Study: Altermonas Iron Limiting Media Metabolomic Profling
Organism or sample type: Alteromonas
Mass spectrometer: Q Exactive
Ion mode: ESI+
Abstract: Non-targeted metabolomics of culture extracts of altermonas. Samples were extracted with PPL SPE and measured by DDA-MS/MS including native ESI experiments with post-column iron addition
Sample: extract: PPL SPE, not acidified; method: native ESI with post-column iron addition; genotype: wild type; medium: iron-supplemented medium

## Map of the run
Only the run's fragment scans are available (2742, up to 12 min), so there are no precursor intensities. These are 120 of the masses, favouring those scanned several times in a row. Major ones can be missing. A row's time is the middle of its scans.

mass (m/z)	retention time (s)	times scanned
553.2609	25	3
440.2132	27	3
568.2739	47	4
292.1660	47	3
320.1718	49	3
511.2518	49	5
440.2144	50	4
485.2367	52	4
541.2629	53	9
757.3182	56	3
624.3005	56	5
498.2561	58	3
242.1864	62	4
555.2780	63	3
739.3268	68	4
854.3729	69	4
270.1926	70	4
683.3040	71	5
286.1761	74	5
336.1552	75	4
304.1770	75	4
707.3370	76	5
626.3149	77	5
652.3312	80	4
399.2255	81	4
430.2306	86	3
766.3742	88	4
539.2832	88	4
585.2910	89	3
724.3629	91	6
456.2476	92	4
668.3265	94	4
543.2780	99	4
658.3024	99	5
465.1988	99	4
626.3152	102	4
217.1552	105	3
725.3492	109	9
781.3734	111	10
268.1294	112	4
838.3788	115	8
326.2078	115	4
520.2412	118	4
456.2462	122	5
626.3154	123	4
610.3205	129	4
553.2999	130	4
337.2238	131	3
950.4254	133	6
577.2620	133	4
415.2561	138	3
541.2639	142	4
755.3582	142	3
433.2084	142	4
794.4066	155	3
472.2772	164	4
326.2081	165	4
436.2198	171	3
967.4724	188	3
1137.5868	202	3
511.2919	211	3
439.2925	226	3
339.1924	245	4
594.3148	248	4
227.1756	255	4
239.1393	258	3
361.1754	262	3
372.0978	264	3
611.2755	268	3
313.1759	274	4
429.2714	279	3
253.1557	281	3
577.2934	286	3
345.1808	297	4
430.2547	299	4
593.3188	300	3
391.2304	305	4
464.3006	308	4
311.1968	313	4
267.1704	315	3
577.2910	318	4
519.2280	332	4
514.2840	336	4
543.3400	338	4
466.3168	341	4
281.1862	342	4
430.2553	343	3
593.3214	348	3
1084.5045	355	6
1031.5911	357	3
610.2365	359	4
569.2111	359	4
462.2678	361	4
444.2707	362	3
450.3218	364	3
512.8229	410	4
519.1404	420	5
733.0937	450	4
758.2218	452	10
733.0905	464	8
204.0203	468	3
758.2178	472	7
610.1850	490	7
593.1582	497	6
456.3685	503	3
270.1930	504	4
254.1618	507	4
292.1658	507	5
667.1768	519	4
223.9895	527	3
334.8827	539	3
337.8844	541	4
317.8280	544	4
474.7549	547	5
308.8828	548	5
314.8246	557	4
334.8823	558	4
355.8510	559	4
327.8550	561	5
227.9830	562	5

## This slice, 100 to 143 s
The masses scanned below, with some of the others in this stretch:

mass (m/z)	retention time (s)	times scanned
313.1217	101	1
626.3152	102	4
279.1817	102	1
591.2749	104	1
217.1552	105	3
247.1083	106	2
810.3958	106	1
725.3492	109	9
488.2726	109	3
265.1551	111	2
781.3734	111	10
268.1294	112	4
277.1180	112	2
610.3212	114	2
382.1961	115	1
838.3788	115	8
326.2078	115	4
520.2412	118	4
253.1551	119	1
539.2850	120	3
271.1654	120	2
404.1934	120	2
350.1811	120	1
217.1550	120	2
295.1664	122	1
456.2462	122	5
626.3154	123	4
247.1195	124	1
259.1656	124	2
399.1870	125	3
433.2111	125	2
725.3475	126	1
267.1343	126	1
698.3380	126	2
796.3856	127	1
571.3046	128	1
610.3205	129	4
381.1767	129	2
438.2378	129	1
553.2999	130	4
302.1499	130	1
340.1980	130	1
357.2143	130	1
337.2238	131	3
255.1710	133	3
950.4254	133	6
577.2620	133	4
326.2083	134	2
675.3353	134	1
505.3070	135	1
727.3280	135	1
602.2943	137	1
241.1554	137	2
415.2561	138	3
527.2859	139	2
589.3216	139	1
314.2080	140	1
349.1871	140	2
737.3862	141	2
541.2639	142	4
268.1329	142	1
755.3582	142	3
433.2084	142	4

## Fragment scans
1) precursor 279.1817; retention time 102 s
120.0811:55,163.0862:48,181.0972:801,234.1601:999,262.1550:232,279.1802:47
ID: Ion C14H23N4O2+, likely [M+H]+ of C14H22N4O2; structure open. (p = 0.85). Class: Carboxylic acids and derivatives.
Peak assignments: 279.1802 C14H23N4O2+ (precursor); 262.1550 C14H20N3O2+ loss of NH3; 234.1601 C13H20N3O+ loss of CH3NO; 181.0972 C9H13N2O2+ loss of C5H10N2; 163.0862 C9H11N2O+; 120.0811 C8H10N+
Structure candidates for C14H22N4O2 [M+H]+, most likely first: 13% Cc1nc(C(=O)NC(C(N)=O)C(C)C)c2n1CCCC2 (in silico); 87% other

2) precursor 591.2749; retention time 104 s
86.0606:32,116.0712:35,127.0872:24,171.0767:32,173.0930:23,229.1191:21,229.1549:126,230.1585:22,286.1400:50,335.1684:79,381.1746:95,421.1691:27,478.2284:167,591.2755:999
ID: Ion C25H40N6NaO9+, likely [M+Na]+ of C25H40N6O9; structure open. Another ion of the same compound would help confirm this. (p = 0.85).
Peak assignments: 591.2755 C25H40N6NaO9+ (precursor); 286.1400 C12H20N3O5+; 229.1549 C11H21N2O3+; 171.0767 C7H11N2O3+; 127.0872 C6H11N2O+; 116.0712 C5H10NO2+; 86.0606 C4H8NO+

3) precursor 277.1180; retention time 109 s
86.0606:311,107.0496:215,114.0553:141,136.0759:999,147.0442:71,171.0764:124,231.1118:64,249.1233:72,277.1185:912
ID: Ion formula C14H17N2O4+; adduct and structure open. (p = 0.98). Class: Carboxylic acids and derivatives. Possibly formed in the source.
Peak assignments: 277.1185 C14H17N2O4+ (precursor); 249.1233 C13H17N2O3+ loss of CO; 171.0764 C7H11N2O3+; 147.0442 C9H7O2+; 136.0759 C8H10NO+; 114.0553 C5H8NO2+; 107.0496 C7H7O+; 86.0606 C4H8NO+

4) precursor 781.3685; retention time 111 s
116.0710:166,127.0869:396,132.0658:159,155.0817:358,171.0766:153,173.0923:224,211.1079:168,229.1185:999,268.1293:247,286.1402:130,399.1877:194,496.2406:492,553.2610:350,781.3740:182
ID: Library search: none. No confident formula. Small ions: 173.0923 C7H13N2O3+, 171.0766 C7H11N2O3+, 155.0817 C7H11N2O2+, 132.0658 C5H10NO3+, 127.0869 C6H11N2O+, 116.0710 C5H10NO2+.

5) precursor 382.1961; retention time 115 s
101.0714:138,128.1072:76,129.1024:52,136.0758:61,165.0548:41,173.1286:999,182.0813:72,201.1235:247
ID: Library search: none. Tentative formulas, best first: C18H28N3O6+ 0.11. Small ions: 173.1286 C8H17N2O2+, 136.0758 C8H10NO+, 129.1024 C6H13N2O+, 128.1072 C7H14NO+, 101.0714 C4H9N2O+.

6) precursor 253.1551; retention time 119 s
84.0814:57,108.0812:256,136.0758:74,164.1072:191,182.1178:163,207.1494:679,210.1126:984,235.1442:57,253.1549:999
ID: Ion formula probably C13H21N2O3+. (p = 0.88).
Peak assignments: 253.1549 C13H21N2O3+ (precursor); 235.1442 C13H19N2O2+ loss of H2O; 210.1126 C11H16NO3+ loss of C2H5N; 207.1494 C12H19N2O+ loss of CH2O2; 182.1178 C10H16NO2+ loss of C3H5NO; 164.1072 C10H14NO+ loss of C3H7NO2; 136.0758 C8H10NO+; 108.0812 C7H10N+; 84.0814 C5H10N+

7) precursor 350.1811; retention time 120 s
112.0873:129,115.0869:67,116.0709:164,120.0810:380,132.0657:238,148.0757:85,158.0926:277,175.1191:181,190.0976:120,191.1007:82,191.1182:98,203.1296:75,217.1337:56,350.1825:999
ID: Ion C16H24N5O4+, likely [M+H]+ of C16H23N5O4; structure open. (p = 0.98). Class: Carboxylic acids and derivatives.
Peak assignments: 350.1825 C16H24N5O4+ (precursor); 217.1337 C13H17N2O+; 203.1296 C11H15N4+; 191.1182 C11H15N2O+; 190.0976 C10H12N3O+; 175.1191 C6H15N4O2+; 158.0926 C6H12N3O2+; 148.0757 C9H10NO+; 132.0657 C5H10NO3+; 120.0810 C8H10N+; 116.0709 C5H10NO2+; 115.0869 C5H11N2O+; 112.0873 C5H10N3+

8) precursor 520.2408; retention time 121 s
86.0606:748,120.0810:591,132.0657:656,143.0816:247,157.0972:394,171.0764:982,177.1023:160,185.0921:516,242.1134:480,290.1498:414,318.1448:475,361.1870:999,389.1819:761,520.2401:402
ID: Ion C24H34N5O8+, likely [M+H]+ of C24H33N5O8; structure open. (p = 0.98). Class: Carboxylic acids and derivatives.
Peak assignments: 520.2401 C24H34N5O8+ (precursor); 389.1819 C19H25N4O5+; 318.1448 C16H20N3O4+; 290.1498 C15H20N3O3+; 242.1134 C10H16N3O4+; 185.0921 C8H13N2O3+; 177.1023 C10H13N2O+; 171.0764 C7H11N2O3+; 157.0972 C7H13N2O2+; 143.0816 C6H11N2O2+; 132.0657 C5H10NO3+; 120.0810 C8H10N+; 86.0606 C4H8NO+
Structure candidates for C24H33N5O8 [M+H]+, most likely first: 17% CC(N)C(=O)N1CC(O)CC1C(=O)NCC(=O)NC(Cc1ccccc1)C(=O)N1CC(O)CC1C(=O)O (in silico); 83% other

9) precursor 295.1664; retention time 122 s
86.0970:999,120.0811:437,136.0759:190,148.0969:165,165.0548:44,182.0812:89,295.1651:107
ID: [M+H]+ of C15H22N2O4; a weak lead is H-Leu-Tyr-OH, CC(C)CC(N)C(=O)NC(Cc1ccc(O)cc1)C(=O)O or something close to it. (p = 0.53). Class: Carboxylic acids and derivatives.
Peak assignments: 295.1651 C15H23N2O4+ (precursor); 182.0812 C9H12NO3+; 165.0548 C9H9O3+; 148.0969 C6H14NO3+; 136.0759 C8H10NO+; 120.0811 C8H10N+; 86.0970 C5H12N+

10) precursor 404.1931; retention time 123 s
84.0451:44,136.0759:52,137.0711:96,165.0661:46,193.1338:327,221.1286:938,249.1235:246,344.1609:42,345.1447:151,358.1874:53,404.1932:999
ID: Ion C19H26N5O5+, likely [M+H]+ of C19H25N5O5; structure open. (p = 0.84).
Peak assignments: 404.1932 C19H26N5O5+ (precursor); 358.1874 C18H24N5O3+ loss of CH2O2; 345.1447 C18H21N2O5+ loss of CH5N3; 344.1609 C18H22N3O4+ loss of CH4N2O; 249.1235 C13H17N2O3+; 221.1286 C12H17N2O2+; 193.1338 C11H17N2O+; 165.0661 C8H9N2O2+; 137.0711 C7H9N2O+; 136.0759 C8H10NO+; 84.0451 C4H6NO+

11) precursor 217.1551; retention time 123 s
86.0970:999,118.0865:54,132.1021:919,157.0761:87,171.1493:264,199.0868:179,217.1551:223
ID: Ion C10H21N2O3+, likely [M+H]+ of C10H20N2O3; structure open. (p = 0.98). Class: Carboxylic acids and derivatives.
Peak assignments: 217.1551 C10H21N2O3+ (precursor); 171.1493 C9H19N2O+ loss of CH2O2; 132.1021 C6H14NO2+ loss of C4H7NO; 118.0865 C5H12NO2+ loss of C5H9NO; 86.0970 C5H12N+

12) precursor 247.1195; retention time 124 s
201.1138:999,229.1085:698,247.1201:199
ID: C12H15N4O2+ fits the precursor's mass; [M+H]+ of C12H14N4O2. Structure not assigned.
Peak assignments: 247.1201 C12H15N4O2+ (precursor); 229.1085 C12H13N4O+ loss of H2O; 201.1138 C11H13N4+ loss of CH2O2

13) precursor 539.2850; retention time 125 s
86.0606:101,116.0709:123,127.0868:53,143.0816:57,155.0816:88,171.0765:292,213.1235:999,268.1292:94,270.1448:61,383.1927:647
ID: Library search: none. No confident formula. Small ions: 171.0765 C7H11N2O3+, 155.0816 C7H11N2O2+, 143.0816 C6H11N2O2+, 127.0868 C6H11N2O+, 116.0709 C5H10NO2+, 86.0606 C4H8NO+.

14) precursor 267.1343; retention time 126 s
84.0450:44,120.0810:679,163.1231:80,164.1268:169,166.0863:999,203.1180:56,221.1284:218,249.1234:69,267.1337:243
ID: Likely H-Thr-Phe-OH, CC(O)C(N)C(=O)NC(Cc1ccccc1)C(=O)O or a close isomer (C13H18N2O4, [M+H]+). (p = 0.85). Class: Carboxylic acids and derivatives.
Peak assignments: 267.1337 C13H19N2O4+ (precursor); 249.1234 C13H17N2O3+ loss of H2O; 221.1284 C12H17N2O2+ loss of CH2O2; 203.1180 C12H15N2O+ loss of CH2O2 + H2O; 166.0863 C9H12NO2+; 163.1231 C10H15N2+; 120.0810 C8H10N+; 84.0450 C4H6NO+

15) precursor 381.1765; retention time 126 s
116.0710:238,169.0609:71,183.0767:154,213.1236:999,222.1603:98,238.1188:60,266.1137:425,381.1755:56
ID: Ion C17H25N4O6+, likely [M+H]+ of C17H24N4O6; structure open. (p = 0.98). Class: Polypeptides.
Peak assignments: 381.1755 C17H25N4O6+ (precursor); 266.1137 C12H16N3O4+; 238.1188 C11H16N3O3+; 222.1603 C12H20N3O+; 213.1236 C10H17N2O3+; 183.0767 C8H11N2O3+; 169.0609 C7H9N2O3+; 116.0710 C5H10NO2+
Structure candidates for C17H24N4O6 [M+H]+, most likely first: 19% O=C1CCC(C(=O)NCC(=O)N2CCCC2C(=O)N2CCCC2C(=O)O)N1 (in silico); 81% other

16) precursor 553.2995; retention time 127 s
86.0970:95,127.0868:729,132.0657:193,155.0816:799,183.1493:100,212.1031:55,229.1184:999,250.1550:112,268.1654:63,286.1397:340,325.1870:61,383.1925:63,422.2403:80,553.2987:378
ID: Ion C25H41N6O8+, likely [M+H]+ of C25H40N6O8; structure open. (p = 0.92). Class: Polypeptides.
Peak assignments: 553.2987 C25H41N6O8+ (precursor); 422.2403 C20H32N5O5+; 383.1925 C17H27N4O6+; 286.1397 C12H20N3O5+; 268.1654 C13H22N3O3+; 250.1550 C13H20N3O2+; 229.1184 C10H17N2O4+; 212.1031 C9H14N3O3+; 183.1493 C10H19N2O+; 155.0816 C7H11N2O2+; 132.0657 C5H10NO3+; 127.0868 C6H11N2O+; 86.0970 C5H12N+

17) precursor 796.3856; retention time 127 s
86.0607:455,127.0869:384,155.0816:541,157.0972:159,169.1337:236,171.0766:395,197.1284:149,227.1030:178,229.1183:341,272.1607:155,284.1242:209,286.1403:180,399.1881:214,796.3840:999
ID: Ion formula probably C34H54N9O13+. Another ion of the same compound would help confirm this. (p = 0.51).
Peak assignments: 796.3840 C34H54N9O13+ (precursor); 286.1403 C12H20N3O5+; 284.1242 C12H18N3O5+; 272.1607 C12H22N3O4+; 229.1183 C10H17N2O4+; 227.1030 C10H15N2O4+; 197.1284 C10H17N2O2+; 171.0766 C7H11N2O3+; 169.1337 C9H17N2O+; 157.0972 C7H13N2O2+; 155.0816 C7H11N2O2+; 127.0869 C6H11N2O+; 86.0607 C4H8NO+

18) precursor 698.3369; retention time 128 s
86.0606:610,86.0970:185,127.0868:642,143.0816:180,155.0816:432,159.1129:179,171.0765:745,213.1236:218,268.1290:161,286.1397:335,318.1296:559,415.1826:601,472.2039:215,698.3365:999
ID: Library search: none. No confident formula. Small ions: 171.0765 C7H11N2O3+, 159.1129 C7H15N2O2+, 155.0816 C7H11N2O2+, 143.0816 C6H11N2O2+, 127.0868 C6H11N2O+, 86.0970 C5H12N+, 86.0606 C4H8NO+.

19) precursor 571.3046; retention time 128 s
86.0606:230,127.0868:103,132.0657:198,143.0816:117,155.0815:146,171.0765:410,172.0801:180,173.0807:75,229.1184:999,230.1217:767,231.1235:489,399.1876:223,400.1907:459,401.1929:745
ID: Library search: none. No confident formula. Small ions: 171.0765 C7H11N2O3+, 155.0815 C7H11N2O2+, 143.0816 C6H11N2O2+, 132.0657 C5H10NO3+, 127.0868 C6H11N2O+, 86.0606 C4H8NO+.

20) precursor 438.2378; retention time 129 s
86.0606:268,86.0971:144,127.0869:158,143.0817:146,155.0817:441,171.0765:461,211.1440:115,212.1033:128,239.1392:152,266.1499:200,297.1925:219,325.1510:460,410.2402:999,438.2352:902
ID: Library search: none. No confident formula. Small ions: 171.0765 C7H11N2O3+, 155.0817 C7H11N2O2+, 143.0817 C6H11N2O2+, 127.0869 C6H11N2O+, 86.0971 C5H12N+, 86.0606 C4H8NO+.

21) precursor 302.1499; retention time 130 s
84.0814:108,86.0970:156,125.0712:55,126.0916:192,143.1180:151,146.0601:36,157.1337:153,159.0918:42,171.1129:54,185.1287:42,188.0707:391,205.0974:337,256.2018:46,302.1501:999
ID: Likely prolyltryptophan, O=C(O)C(Cc1c[nH]c2ccccc12)NC(=O)C1CCCN1 or a close isomer (C16H19N3O3, [M+H]+). (p = 0.70). Class: Carboxylic acids and derivatives.
Peak assignments: 302.1501 C16H20N3O3+ (precursor); 205.0974 C11H13N2O2+ loss of C5H7NO; 188.0707 C11H10NO2+; 171.1129 C8H15N2O2+; 159.0918 C10H11N2+; 146.0601 C9H8NO+; 143.1180 C7H15N2O+; 126.0916 C7H12NO+; 125.0712 C6H9N2O+; 86.0970 C5H12N+; 84.0814 C5H10N+

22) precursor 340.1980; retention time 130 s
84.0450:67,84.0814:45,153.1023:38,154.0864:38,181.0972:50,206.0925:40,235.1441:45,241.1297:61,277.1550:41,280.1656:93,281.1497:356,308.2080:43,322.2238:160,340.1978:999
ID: Ion formula probably C15H26N5O4+. (p = 0.86).
Peak assignments: 340.1978 C15H26N5O4+ (precursor); 281.1497 C14H21N2O4+ loss of CH5N3; 280.1656 C14H22N3O3+ loss of CH4N2O; 241.1297 C10H17N4O3+ loss of C5H9NO; 235.1441 C13H19N2O2+; 206.0925 C10H12N3O2+; 181.0972 C9H13N2O2+; 154.0864 C8H12NO2+; 153.1023 C8H13N2O+; 84.0814 C5H10N+; 84.0450 C4H6NO+

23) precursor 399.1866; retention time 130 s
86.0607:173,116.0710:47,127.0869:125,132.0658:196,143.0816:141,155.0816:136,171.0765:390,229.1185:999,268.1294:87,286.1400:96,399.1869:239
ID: Ion C17H27N4O7+, likely [M+H]+ of C17H26N4O7; structure open. (p = 0.77).
Peak assignments: 399.1869 C17H27N4O7+ (precursor); 286.1400 C12H20N3O5+; 268.1294 C12H18N3O4+; 229.1185 C10H17N2O4+; 171.0765 C7H11N2O3+; 155.0816 C7H11N2O2+; 143.0816 C6H11N2O2+; 132.0658 C5H10NO3+; 127.0869 C6H11N2O+; 116.0710 C5H10NO2+; 86.0607 C4H8NO+

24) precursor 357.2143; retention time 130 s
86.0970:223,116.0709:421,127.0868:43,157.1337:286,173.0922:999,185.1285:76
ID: Ion C16H29N4O5+, likely [M+H]+ of C16H28N4O5; structure open. (p = 0.99). Class: Polypeptides.
Peak assignments: 185.1285 C9H17N2O2+; 173.0922 C7H13N2O3+; 157.1337 C8H17N2O+; 127.0868 C6H11N2O+; 116.0709 C5H10NO2+; 86.0970 C5H12N+
Structure candidates for C16H28N4O5 [M+H]+, most likely first: 10% CC(C)CC(NC(=O)C(C)N)C(=O)NCC(=O)N1CCCC1C(=O)O (in silico); 90% other

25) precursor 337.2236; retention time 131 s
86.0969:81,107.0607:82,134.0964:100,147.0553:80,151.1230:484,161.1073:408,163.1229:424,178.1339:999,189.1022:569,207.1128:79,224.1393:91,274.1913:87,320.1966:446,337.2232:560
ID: Ion C17H29N4O3+, likely [M+H]+ of C17H28N4O3; structure open. (p = 0.99).
Peak assignments: 337.2232 C17H29N4O3+ (precursor); 320.1966 C17H26N3O3+ loss of NH3; 274.1913 C16H24N3O+ loss of CH5NO2; 224.1393 C11H18N3O2+; 207.1128 C11H15N2O2+; 189.1022 C11H13N2O+; 178.1339 C10H16N3+; 163.1229 C10H15N2+; 161.1073 C10H13N2+; 151.1230 C9H15N2+; 147.0553 C8H7N2O+; 134.0964 C9H12N+; 107.0607 C6H7N2+; 86.0969 C5H12N+

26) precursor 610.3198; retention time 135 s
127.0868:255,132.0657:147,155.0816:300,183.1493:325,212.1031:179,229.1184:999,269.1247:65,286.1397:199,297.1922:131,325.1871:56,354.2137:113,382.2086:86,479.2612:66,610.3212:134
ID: Ion C27H44N7O9+, likely [M+H]+ of C27H43N7O9; structure open. (p = 0.83). Class: Polypeptides.
Peak assignments: 610.3212 C27H44N7O9+ (precursor); 479.2612 C22H35N6O6+; 286.1397 C12H20N3O5+; 269.1247 C11H17N4O4+; 229.1184 C10H17N2O4+; 212.1031 C9H14N3O3+; 183.1493 C10H19N2O+; 155.0816 C7H11N2O2+; 132.0657 C5H10NO3+; 127.0868 C6H11N2O+

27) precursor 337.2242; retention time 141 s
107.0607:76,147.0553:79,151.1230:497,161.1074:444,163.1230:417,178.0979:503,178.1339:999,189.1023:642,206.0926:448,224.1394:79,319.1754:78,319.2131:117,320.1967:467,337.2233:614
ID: Ion C17H29N4O3+, likely [M+H]+ of C17H28N4O3; structure open. (p = 0.96). Class: Carboxylic acids and derivatives.
Peak assignments: 337.2233 C17H29N4O3+ (precursor); 320.1967 C17H26N3O3+ loss of NH3; 319.2131 C17H27N4O2+ loss of H2O; 224.1394 C11H18N3O2+; 206.0926 C10H12N3O2+; 189.1023 C11H13N2O+; 178.1339 C10H16N3+; 178.0979 C9H12N3O+; 163.1230 C10H15N2+; 161.1074 C10H13N2+; 151.1230 C9H15N2+; 147.0553 C8H7N2O+; 107.0607 C6H7N2+

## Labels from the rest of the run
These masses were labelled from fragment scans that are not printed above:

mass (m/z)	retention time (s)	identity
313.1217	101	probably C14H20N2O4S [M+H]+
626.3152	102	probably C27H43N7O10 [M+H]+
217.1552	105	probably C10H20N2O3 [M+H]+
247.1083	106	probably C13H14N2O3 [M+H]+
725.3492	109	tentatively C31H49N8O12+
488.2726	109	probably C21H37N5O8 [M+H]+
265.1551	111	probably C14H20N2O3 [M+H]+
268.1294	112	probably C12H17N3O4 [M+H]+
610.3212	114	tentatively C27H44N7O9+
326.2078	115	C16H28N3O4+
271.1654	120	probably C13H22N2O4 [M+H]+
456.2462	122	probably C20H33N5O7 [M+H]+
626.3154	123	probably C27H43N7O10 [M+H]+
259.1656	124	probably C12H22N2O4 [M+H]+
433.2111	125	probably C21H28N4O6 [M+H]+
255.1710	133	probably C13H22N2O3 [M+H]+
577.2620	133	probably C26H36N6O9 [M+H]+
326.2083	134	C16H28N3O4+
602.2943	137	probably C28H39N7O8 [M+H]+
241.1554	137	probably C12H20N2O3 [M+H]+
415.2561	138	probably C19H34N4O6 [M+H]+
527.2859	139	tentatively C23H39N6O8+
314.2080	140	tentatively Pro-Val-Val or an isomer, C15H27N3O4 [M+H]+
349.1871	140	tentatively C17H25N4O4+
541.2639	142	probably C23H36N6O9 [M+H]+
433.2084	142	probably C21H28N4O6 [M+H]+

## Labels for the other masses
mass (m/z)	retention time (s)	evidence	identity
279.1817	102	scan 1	probably C14H22N4O2 [M+H]+
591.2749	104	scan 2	probably C25H40N6O9 [M+Na]+
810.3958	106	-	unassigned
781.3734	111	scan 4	unassigned
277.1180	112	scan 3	C14H17N2O4+
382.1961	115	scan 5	unassigned
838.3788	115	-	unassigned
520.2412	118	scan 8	probably C24H33N5O8 [M+H]+
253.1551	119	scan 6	tentatively C13H21N2O3+
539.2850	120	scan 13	unassigned
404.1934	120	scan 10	probably C19H25N5O5 [M+H]+
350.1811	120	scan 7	probably C16H23N5O4 [M+H]+
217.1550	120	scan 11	probably C10H20N2O3 [M+H]+
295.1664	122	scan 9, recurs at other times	tentatively H-Leu-Tyr-OH or an isomer, C15H22N2O4 [M+H]+ (perhaps background, or a peak's tail)
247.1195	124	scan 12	probably C12H14N4O2 [M+H]+
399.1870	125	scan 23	probably C17H26N4O7 [M+H]+
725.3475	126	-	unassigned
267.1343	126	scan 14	likely H-Thr-Phe-OH or an isomer, C13H18N2O4 [M+H]+
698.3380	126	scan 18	unassigned
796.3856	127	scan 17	tentatively C34H54N9O13+
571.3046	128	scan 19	unassigned
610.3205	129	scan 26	probably C27H43N7O9 [M+H]+
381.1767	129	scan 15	probably C17H24N4O6 [M+H]+
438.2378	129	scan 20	unassigned
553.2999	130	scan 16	probably C25H40N6O8 [M+H]+
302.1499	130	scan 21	likely prolyltryptophan or an isomer, C16H19N3O3 [M+H]+
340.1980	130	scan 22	tentatively C15H26N5O4+
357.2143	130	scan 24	probably C16H28N4O5 [M+H]+
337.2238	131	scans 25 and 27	probably C17H28N4O3 [M+H]+
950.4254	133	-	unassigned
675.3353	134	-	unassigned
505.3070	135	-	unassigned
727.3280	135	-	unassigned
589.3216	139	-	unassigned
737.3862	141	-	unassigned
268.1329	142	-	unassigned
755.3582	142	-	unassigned